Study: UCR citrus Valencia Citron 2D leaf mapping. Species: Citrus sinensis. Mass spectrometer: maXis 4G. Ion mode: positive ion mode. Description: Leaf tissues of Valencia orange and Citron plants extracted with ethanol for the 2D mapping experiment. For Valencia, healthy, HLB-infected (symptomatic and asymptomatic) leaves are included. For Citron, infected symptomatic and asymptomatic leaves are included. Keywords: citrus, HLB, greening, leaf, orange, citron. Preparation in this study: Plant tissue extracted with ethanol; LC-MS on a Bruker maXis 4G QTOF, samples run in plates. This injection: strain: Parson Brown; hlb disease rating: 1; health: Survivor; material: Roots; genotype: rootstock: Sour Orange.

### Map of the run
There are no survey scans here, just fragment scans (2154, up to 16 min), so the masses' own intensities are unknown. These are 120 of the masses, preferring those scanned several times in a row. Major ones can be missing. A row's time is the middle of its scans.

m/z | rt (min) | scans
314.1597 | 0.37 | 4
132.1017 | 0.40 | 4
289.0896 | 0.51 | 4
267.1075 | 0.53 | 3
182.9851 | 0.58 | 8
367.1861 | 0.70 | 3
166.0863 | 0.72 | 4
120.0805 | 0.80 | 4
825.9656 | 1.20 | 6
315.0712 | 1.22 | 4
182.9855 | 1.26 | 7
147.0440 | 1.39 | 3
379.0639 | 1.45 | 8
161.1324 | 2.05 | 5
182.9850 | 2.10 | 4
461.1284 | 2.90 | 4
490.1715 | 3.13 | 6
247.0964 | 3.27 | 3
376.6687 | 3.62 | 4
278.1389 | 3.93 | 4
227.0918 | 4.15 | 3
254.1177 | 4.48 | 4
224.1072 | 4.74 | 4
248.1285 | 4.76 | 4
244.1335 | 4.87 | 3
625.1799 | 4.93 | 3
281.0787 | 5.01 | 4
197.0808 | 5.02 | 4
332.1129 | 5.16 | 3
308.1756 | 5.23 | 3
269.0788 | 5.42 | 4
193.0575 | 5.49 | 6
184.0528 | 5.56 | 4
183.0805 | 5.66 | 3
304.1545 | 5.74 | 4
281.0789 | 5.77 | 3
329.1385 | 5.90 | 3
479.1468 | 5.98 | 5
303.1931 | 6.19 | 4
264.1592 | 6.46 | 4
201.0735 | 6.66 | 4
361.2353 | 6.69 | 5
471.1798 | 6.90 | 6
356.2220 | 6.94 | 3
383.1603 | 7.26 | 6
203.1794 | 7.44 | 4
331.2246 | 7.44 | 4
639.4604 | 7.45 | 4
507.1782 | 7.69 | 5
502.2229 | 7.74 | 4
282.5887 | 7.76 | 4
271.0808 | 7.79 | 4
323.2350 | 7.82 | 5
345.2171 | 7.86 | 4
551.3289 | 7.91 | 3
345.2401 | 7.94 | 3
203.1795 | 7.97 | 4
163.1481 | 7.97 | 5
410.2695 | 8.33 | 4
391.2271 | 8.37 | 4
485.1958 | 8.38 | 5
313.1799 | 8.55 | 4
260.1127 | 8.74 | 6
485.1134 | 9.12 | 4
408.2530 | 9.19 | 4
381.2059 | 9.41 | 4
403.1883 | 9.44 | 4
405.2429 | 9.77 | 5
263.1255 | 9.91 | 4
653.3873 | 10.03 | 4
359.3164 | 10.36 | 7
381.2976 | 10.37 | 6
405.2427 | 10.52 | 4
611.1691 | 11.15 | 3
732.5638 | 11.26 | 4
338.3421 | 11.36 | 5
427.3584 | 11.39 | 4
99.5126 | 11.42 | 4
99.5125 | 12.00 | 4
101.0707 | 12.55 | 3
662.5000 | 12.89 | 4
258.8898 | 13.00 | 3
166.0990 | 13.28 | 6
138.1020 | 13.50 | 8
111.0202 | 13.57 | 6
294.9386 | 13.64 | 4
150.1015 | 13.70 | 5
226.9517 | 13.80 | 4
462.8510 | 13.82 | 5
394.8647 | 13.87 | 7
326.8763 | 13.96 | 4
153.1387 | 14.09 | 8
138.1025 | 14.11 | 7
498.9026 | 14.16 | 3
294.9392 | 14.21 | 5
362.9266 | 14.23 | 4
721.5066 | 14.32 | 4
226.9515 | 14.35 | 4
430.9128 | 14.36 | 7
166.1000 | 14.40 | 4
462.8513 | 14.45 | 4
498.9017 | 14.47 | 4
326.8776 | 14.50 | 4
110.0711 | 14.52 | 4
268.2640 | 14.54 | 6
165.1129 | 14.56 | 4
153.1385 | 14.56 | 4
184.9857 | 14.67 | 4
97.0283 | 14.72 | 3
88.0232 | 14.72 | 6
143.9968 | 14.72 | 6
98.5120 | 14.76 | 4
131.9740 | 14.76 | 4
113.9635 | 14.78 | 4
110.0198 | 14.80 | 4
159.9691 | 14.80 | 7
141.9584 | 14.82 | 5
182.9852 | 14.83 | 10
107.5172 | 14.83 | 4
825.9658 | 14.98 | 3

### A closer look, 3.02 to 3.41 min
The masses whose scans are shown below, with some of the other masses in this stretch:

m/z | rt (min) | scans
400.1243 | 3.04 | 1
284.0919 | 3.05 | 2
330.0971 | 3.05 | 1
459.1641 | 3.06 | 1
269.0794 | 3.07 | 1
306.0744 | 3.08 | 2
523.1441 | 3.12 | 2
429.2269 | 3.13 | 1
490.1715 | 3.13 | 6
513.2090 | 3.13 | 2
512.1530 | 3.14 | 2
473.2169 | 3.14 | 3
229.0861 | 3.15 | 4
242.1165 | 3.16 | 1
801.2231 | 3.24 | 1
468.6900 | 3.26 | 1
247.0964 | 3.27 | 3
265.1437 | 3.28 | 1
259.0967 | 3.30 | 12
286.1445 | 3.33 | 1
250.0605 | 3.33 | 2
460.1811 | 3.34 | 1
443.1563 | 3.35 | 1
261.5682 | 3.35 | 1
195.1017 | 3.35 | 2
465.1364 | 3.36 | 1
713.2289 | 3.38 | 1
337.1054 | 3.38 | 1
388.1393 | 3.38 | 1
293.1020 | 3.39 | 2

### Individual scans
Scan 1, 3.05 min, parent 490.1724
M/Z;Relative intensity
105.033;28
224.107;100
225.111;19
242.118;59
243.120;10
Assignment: Tentative composition C24H28NO10+.
Assigned peaks: 105.033 = C7H5O+ | 224.107 = C15H14NO+ | 242.118 = C15H16NO2+

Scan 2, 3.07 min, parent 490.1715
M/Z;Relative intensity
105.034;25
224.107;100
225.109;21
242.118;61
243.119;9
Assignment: Tentative composition C24H28NO10+.
Assigned peaks: 105.034 = C7H5O+ | 224.107 = C15H14NO+ | 242.118 = C15H16NO2+

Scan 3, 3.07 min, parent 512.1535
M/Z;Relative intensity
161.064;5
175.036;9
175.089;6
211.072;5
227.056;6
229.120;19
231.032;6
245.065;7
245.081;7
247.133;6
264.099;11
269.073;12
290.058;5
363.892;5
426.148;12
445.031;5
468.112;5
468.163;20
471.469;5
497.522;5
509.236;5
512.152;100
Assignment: Likely formula C24H27NO10 ([M+Na]+, ion C24H27NNaO10+). A better scan would help confirm this.
Assigned peaks: 175.036 = C8H8NaO3+ | 211.072 = C12H12NaO2+ | 227.056 = C10H11O6+ | 245.081 = C14H13O4+ | 247.133 = C15H19O3+ | 264.099 = C15H15NNaO2+ | 468.163 = C23H27NNaO8+ (CO2 lost) | 512.152 = C24H27NNaO10+ (precursor)

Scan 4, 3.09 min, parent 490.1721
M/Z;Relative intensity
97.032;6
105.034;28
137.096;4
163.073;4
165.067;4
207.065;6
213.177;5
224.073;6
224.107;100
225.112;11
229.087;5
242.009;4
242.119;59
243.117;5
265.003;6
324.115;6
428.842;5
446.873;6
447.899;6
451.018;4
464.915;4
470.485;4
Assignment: Comes out with scan 3, and the two masses fit one molecule, C24H27NO10, as [M+Na]+ there and [M+H]+ here. The ion is then C24H28NO10+.
Possible structures for C24H27NO10 [M+H]+ (probability): O=C(O)CC(=O)OCC1OC(OC(CNC(=O)c2ccccc2)c2ccccc2)C(O)C(O)C1O (in silico): 0.19 | other: 0.81
Assigned peaks: 105.034 = C7H5O+ | 137.096 = C9H13O+ | 207.065 = C11H11O4+ | 224.107 = C15H14NO+ | 229.087 = C14H13O3+ | 242.119 = C15H16NO2+ | 243.117 = C19H15+

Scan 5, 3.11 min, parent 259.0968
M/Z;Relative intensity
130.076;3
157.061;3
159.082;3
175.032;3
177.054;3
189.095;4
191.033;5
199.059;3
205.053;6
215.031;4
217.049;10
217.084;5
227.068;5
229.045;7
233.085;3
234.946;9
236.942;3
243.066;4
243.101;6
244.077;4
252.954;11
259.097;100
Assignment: Likely formula C15H14O4 ([M+H]+, ion C15H15O4+).

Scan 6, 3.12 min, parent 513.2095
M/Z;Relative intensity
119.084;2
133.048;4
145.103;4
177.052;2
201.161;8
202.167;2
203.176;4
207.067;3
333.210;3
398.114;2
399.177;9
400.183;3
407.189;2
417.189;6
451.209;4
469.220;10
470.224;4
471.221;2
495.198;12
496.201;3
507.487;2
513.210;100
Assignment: Tentative composition C26H34NaO9+.
Assigned peaks: 177.052 = C8H10NaO3+ | 407.189 = C25H27O5+ | 451.209 = C25H32NaO6+ (CH2O3 lost) | 469.220 = C25H34NaO7+ (CO2 lost) | 495.198 = C26H32NaO8+ (H2O lost) | 513.210 = C26H34NaO9+ (precursor)

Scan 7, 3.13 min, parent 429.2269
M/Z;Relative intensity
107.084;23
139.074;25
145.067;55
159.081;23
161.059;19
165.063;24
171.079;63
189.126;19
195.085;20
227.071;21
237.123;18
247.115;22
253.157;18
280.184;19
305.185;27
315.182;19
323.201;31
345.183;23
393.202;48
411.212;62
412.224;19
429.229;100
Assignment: Tentative composition C25H33O6+.
Assigned peaks: 107.084 = C8H11+ | 159.081 = C11H11O+ | 161.059 = C10H9O2+ | 171.079 = C12H11O+ | 189.126 = C13H17O+ | 195.085 = C7H15O6+ | 227.071 = C14H11O3+ | 253.157 = C18H21O+ | 315.182 = C16H27O6+ | 323.201 = C22H27O2+ | 345.183 = C24H25O2+ | 393.202 = C25H29O4+ (2 H2O lost) | 429.229 = C25H33O6+ (precursor)

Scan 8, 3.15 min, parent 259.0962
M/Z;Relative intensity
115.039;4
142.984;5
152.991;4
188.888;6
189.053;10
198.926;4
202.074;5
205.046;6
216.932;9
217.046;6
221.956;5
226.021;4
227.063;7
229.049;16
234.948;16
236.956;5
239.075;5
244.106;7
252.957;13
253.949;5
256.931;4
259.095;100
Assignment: The ion is C15H15O4+. A better scan would help confirm this.

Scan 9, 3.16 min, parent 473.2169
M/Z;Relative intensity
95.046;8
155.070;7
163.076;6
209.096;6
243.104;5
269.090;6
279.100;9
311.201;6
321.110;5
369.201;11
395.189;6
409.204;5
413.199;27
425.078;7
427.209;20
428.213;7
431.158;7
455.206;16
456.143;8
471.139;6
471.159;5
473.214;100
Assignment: Tentative composition C26H33O8+.

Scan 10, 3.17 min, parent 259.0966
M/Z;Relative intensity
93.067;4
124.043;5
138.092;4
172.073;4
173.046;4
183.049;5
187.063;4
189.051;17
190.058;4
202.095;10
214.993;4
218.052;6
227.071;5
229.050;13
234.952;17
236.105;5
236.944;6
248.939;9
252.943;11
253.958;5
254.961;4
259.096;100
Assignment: The ion is C15H15O4+. A better scan would help confirm this.

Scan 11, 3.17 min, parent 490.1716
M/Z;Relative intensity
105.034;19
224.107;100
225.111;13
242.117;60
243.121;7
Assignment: Elutes with scan 3, and together they fit one molecule, C24H27NO10, as [M+Na]+ there and [M+H]+ here. So this ion is probably C24H28NO10+.
Assigned peaks: 105.034 = C7H5O+ | 224.107 = C15H14NO+ | 242.117 = C15H16NO2+

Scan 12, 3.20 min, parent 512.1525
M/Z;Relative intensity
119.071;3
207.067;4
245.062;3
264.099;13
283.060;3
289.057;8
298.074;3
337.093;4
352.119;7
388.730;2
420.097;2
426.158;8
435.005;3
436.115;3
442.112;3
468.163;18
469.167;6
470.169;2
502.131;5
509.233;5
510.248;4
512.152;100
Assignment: Likely formula C24H27NO10 ([M+Na]+, ion C24H27NNaO10+). A better scan would help confirm this.
Assigned peaks: 119.071 = C5H11O3+ | 245.062 = C8H14NaO7+ | 264.099 = C15H15NNaO2+ | 289.057 = C11H13O9+ | 298.074 = C7H17NNaO10+ | 337.093 = C16H17O8+ | 426.158 = C23H24NO7+ (CH3NaO3 lost) | 468.163 = C23H27NNaO8+ (CO2 lost) | 512.152 = C24H27NNaO10+ (precursor)

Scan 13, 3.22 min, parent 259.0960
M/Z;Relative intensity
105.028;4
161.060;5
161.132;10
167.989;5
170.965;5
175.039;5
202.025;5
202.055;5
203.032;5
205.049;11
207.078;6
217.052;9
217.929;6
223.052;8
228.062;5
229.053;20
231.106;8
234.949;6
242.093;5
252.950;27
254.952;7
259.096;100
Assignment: The ion is C15H15O4+. A better scan would help confirm this.

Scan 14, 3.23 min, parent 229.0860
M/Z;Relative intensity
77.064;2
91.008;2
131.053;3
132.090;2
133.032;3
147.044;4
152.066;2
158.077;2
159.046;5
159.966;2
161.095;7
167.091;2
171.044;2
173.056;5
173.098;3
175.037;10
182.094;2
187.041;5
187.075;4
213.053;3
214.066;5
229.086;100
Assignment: The ion is C14H13O3+.

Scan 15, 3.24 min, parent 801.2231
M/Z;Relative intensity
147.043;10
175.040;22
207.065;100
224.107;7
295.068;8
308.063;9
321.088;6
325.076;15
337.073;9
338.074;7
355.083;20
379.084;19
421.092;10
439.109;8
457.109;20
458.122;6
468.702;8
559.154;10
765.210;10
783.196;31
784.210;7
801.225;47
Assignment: Tentative composition C38H41O19+. Likely class: Flavonoids.
Possible structures for C38H40O19 [M+H]+ (probability): 2''-O-(6-sinapoylglucosyl)isovitexin, COc1cc(C=CC(=O)OCC2OC(OC3C(c4c(O)cc5oc(-c6ccc(O)cc6)cc(=O)c5c4O)OC(CO)C(O)C3O)C(O)C(O)C2O)cc(OC)c1O: 0.14 | 6'''-O-Sinapoylsaponarin, COc1cc(C=CC(=O)OCC2OC(Oc3cc4oc(-c5ccc(O)cc5)cc(=O)c4c(O)c3C3OC(CO)C(O)C(O)C3O)C(O)C(O)C2O)cc(OC)c1O: 0.12 | COc1cc(C=CC(=O)OCC2OC(Oc3c(-c4ccc(O)cc4)oc4cc(OC5OC(C)C(O)C(O)C5O)cc(O)c4c3=O)C(O)C(O)C2O)cc(OC)c1O: 0.06 | 2''-O-(4-sinapoylarabinosyl)isoscoparin, COc1cc(-c2cc(=O)c3c(O)c(C4OC(CO)C(O)C(O)C4OC4OCC(OC(=O)C=Cc5cc(OC)c(O)c(OC)c5)C(O)C4O)c(O)cc3o2)ccc1O: 0.06 | COc1cc(C=CC(=O)OCC2OC(OCC3OC(c4c(O)cc5oc(-c6ccc(O)cc6)cc(=O)c5c4O)C(O)C(O)C3O)C(O)C(O)C2O)cc(OC)c1O: 0.06 | other: 0.56
Assigned peaks: 147.043 = C9H7O2+ | 175.040 = C10H7O3+ | 207.065 = C11H11O4+ | 295.068 = C10H15O10+ | 321.088 = C23H13O2+ | 325.076 = C11H17O11+ | 355.083 = C19H15O7+ | 421.092 = C23H17O8+ | 457.109 = C23H21O10+ | 559.154 = C20H31O18+ | 801.225 = C38H41O19+ (precursor)

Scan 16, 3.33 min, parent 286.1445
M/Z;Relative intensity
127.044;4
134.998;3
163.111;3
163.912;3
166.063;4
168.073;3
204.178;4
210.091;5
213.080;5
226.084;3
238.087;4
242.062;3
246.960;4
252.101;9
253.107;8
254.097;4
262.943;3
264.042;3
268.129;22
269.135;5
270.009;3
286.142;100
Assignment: Likely formula C17H19NO3 ([M+H]+, ion C17H20NO3+).

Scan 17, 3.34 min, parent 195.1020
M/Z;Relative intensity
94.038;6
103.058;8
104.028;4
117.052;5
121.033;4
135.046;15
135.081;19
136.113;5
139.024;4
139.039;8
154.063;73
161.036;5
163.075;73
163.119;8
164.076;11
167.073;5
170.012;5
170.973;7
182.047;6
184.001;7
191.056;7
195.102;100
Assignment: [M+H]+ of C11H14O3; a weak lead is Methoxyeugenol, C=CCc1cc(OC)c(O)c(OC)c1 or something close to it. A better scan would help confirm this.
Possible structures for C11H14O3 [M+H]+ (probability): Methoxyeugenol, C=CCc1cc(OC)c(O)c(OC)c1: 0.39 | 2,5-Dimethoxy-4-(2-propenyl)phenol, C=CCc1cc(OC)c(O)cc1OC: 0.09 | C=CCc1cc(O)c(OC)c(OC)c1: 0.04 | other: 0.48
Assigned peaks: 135.081 = C9H11O+ (C2H4O2 lost) | 139.039 = C7H7O3+ (C4H8 lost) | 163.075 = C10H11O2+ (CH4O lost) | 195.102 = C11H15O3+ (precursor)

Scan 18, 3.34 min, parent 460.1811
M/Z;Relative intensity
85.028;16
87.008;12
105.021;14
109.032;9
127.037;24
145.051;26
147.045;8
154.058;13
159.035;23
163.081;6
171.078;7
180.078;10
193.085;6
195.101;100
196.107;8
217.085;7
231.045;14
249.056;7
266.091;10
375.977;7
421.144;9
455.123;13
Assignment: Likely formula C20H26O11 ([M+NH4]+, ion C20H30NO11+).
Assigned peaks: 85.028 = C4H5O2+ | 87.008 = C3H3O3+ | 145.051 = C6H9O4+ | 147.045 = C9H7O2+ | 193.085 = C11H13O3+ | 195.101 = C11H15O3+ | 217.085 = C13H13O3+ | 249.056 = C16H9O3+

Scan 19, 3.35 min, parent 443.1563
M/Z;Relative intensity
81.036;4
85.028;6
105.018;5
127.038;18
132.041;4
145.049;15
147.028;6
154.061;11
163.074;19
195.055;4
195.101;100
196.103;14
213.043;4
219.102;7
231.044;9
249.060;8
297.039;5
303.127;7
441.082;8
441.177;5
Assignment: Appears at about the same time as scan 18, and together they fit one molecule, C20H26O11, as [M+NH4]+ there and [M+H]+ here. So this ion is probably C20H27O11+.
Assigned peaks: 85.028 = C4H5O2+ | 105.018 = C3H5O4+ | 127.038 = C6H7O3+ | 145.049 = C6H9O4+ | 147.028 = C5H7O5+ | 163.074 = C10H11O2+ | 195.101 = C11H15O3+ | 219.102 = C13H15O3+ | 249.060 = C9H13O8+

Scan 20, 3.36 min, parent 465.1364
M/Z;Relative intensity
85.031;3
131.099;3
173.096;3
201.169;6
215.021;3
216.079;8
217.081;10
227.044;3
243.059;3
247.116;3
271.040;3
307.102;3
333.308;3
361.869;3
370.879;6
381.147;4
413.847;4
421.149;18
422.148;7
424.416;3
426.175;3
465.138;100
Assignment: Appears at about the same time as scan 18, and together they fit one molecule, C20H26O11, as [M+NH4]+ there and [M+Na]+ here. The ion is then C20H26NaO11+.

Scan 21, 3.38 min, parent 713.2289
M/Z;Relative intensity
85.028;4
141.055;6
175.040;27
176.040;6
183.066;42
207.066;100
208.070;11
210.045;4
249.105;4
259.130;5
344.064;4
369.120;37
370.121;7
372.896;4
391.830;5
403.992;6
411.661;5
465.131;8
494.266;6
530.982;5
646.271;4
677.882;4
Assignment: Likely formula C32H40O18 ([M+H]+, ion C32H41O18+).
Assigned peaks: 85.028 = C4H5O2+ | 141.055 = C7H9O3+ | 175.040 = C10H7O3+ | 183.066 = C9H11O4+ | 207.066 = C11H11O4+ | 369.120 = C17H21O9+

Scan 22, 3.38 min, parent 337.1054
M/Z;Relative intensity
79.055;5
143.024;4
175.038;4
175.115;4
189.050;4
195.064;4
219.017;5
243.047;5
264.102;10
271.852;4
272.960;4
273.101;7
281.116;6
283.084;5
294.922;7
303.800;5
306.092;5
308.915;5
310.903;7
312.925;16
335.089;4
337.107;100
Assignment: Tentative composition C20H17O5+. A better scan would help confirm this.

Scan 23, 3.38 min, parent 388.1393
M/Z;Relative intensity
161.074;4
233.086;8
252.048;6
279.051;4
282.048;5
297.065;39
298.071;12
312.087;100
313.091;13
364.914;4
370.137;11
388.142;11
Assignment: Likely formula C20H21NO7 ([M+H]+, ion C20H22NO7+). A better scan would help confirm this.
Assigned peaks: 279.051 = C13H11O7+ | 298.071 = C16H12NO5+ (C4H10O2 lost) | 312.087 = C17H14NO5+ (C3H8O2 lost) | 388.142 = C20H22NO7+ (precursor)

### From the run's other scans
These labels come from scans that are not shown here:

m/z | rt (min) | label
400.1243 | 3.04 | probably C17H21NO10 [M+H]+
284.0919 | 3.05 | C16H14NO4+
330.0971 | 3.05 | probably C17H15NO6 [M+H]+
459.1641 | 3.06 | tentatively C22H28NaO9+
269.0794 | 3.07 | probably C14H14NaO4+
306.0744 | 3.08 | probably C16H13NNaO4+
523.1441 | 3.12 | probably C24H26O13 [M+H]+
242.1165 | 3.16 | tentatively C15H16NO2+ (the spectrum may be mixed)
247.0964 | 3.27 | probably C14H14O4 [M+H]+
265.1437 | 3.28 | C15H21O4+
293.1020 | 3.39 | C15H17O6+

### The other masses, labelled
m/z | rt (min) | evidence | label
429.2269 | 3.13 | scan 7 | tentatively C25H33O6+
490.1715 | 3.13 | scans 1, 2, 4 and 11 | probably C24H27NO10 [M+H]+
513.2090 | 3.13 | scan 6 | tentatively C26H34NaO9+
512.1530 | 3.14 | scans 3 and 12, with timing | probably [M+Na]+ of the molecule that gives 490.1715 (C24H27NO10)
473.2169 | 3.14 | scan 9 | tentatively C26H33O8+
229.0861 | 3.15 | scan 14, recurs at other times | probably C14H13O3+ (perhaps background, or a peak's tail)
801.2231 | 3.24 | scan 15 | tentatively C38H41O19+
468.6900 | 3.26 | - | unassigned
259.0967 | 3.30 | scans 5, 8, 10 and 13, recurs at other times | probably C15H14O4 [M+H]+ (perhaps background, or a peak's tail)
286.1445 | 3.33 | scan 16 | probably C17H19NO3 [M+H]+
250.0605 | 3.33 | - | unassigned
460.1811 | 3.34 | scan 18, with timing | probably [M+NH4]+ of the molecule that gives 443.1563 (C20H26O11)
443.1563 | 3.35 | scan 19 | probably C20H26O11 [M+H]+
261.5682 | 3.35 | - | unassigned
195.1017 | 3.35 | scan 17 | tentatively Methoxyeugenol or an isomer, C11H14O3 [M+H]+
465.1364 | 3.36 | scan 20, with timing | probably [M+Na]+ of the molecule that gives 443.1563 (C20H26O11)
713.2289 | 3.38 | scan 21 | probably C32H40O18 [M+H]+
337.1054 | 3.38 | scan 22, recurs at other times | tentatively C20H17O5+ (perhaps background, or a peak's tail)
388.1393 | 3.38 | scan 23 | probably C20H21NO7 [M+H]+

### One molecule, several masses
- At 3.13 min, 2 masses probably come from one molecule, C24H27NO10: 490.1715 [M+H]+ and 512.1530 [M+Na]+.
- At 3.35 min, 3 masses probably come from one molecule, C20H26O11: 443.1563 [M+H]+, 465.1364 [M+Na]+ and 460.1811 [M+NH4]+.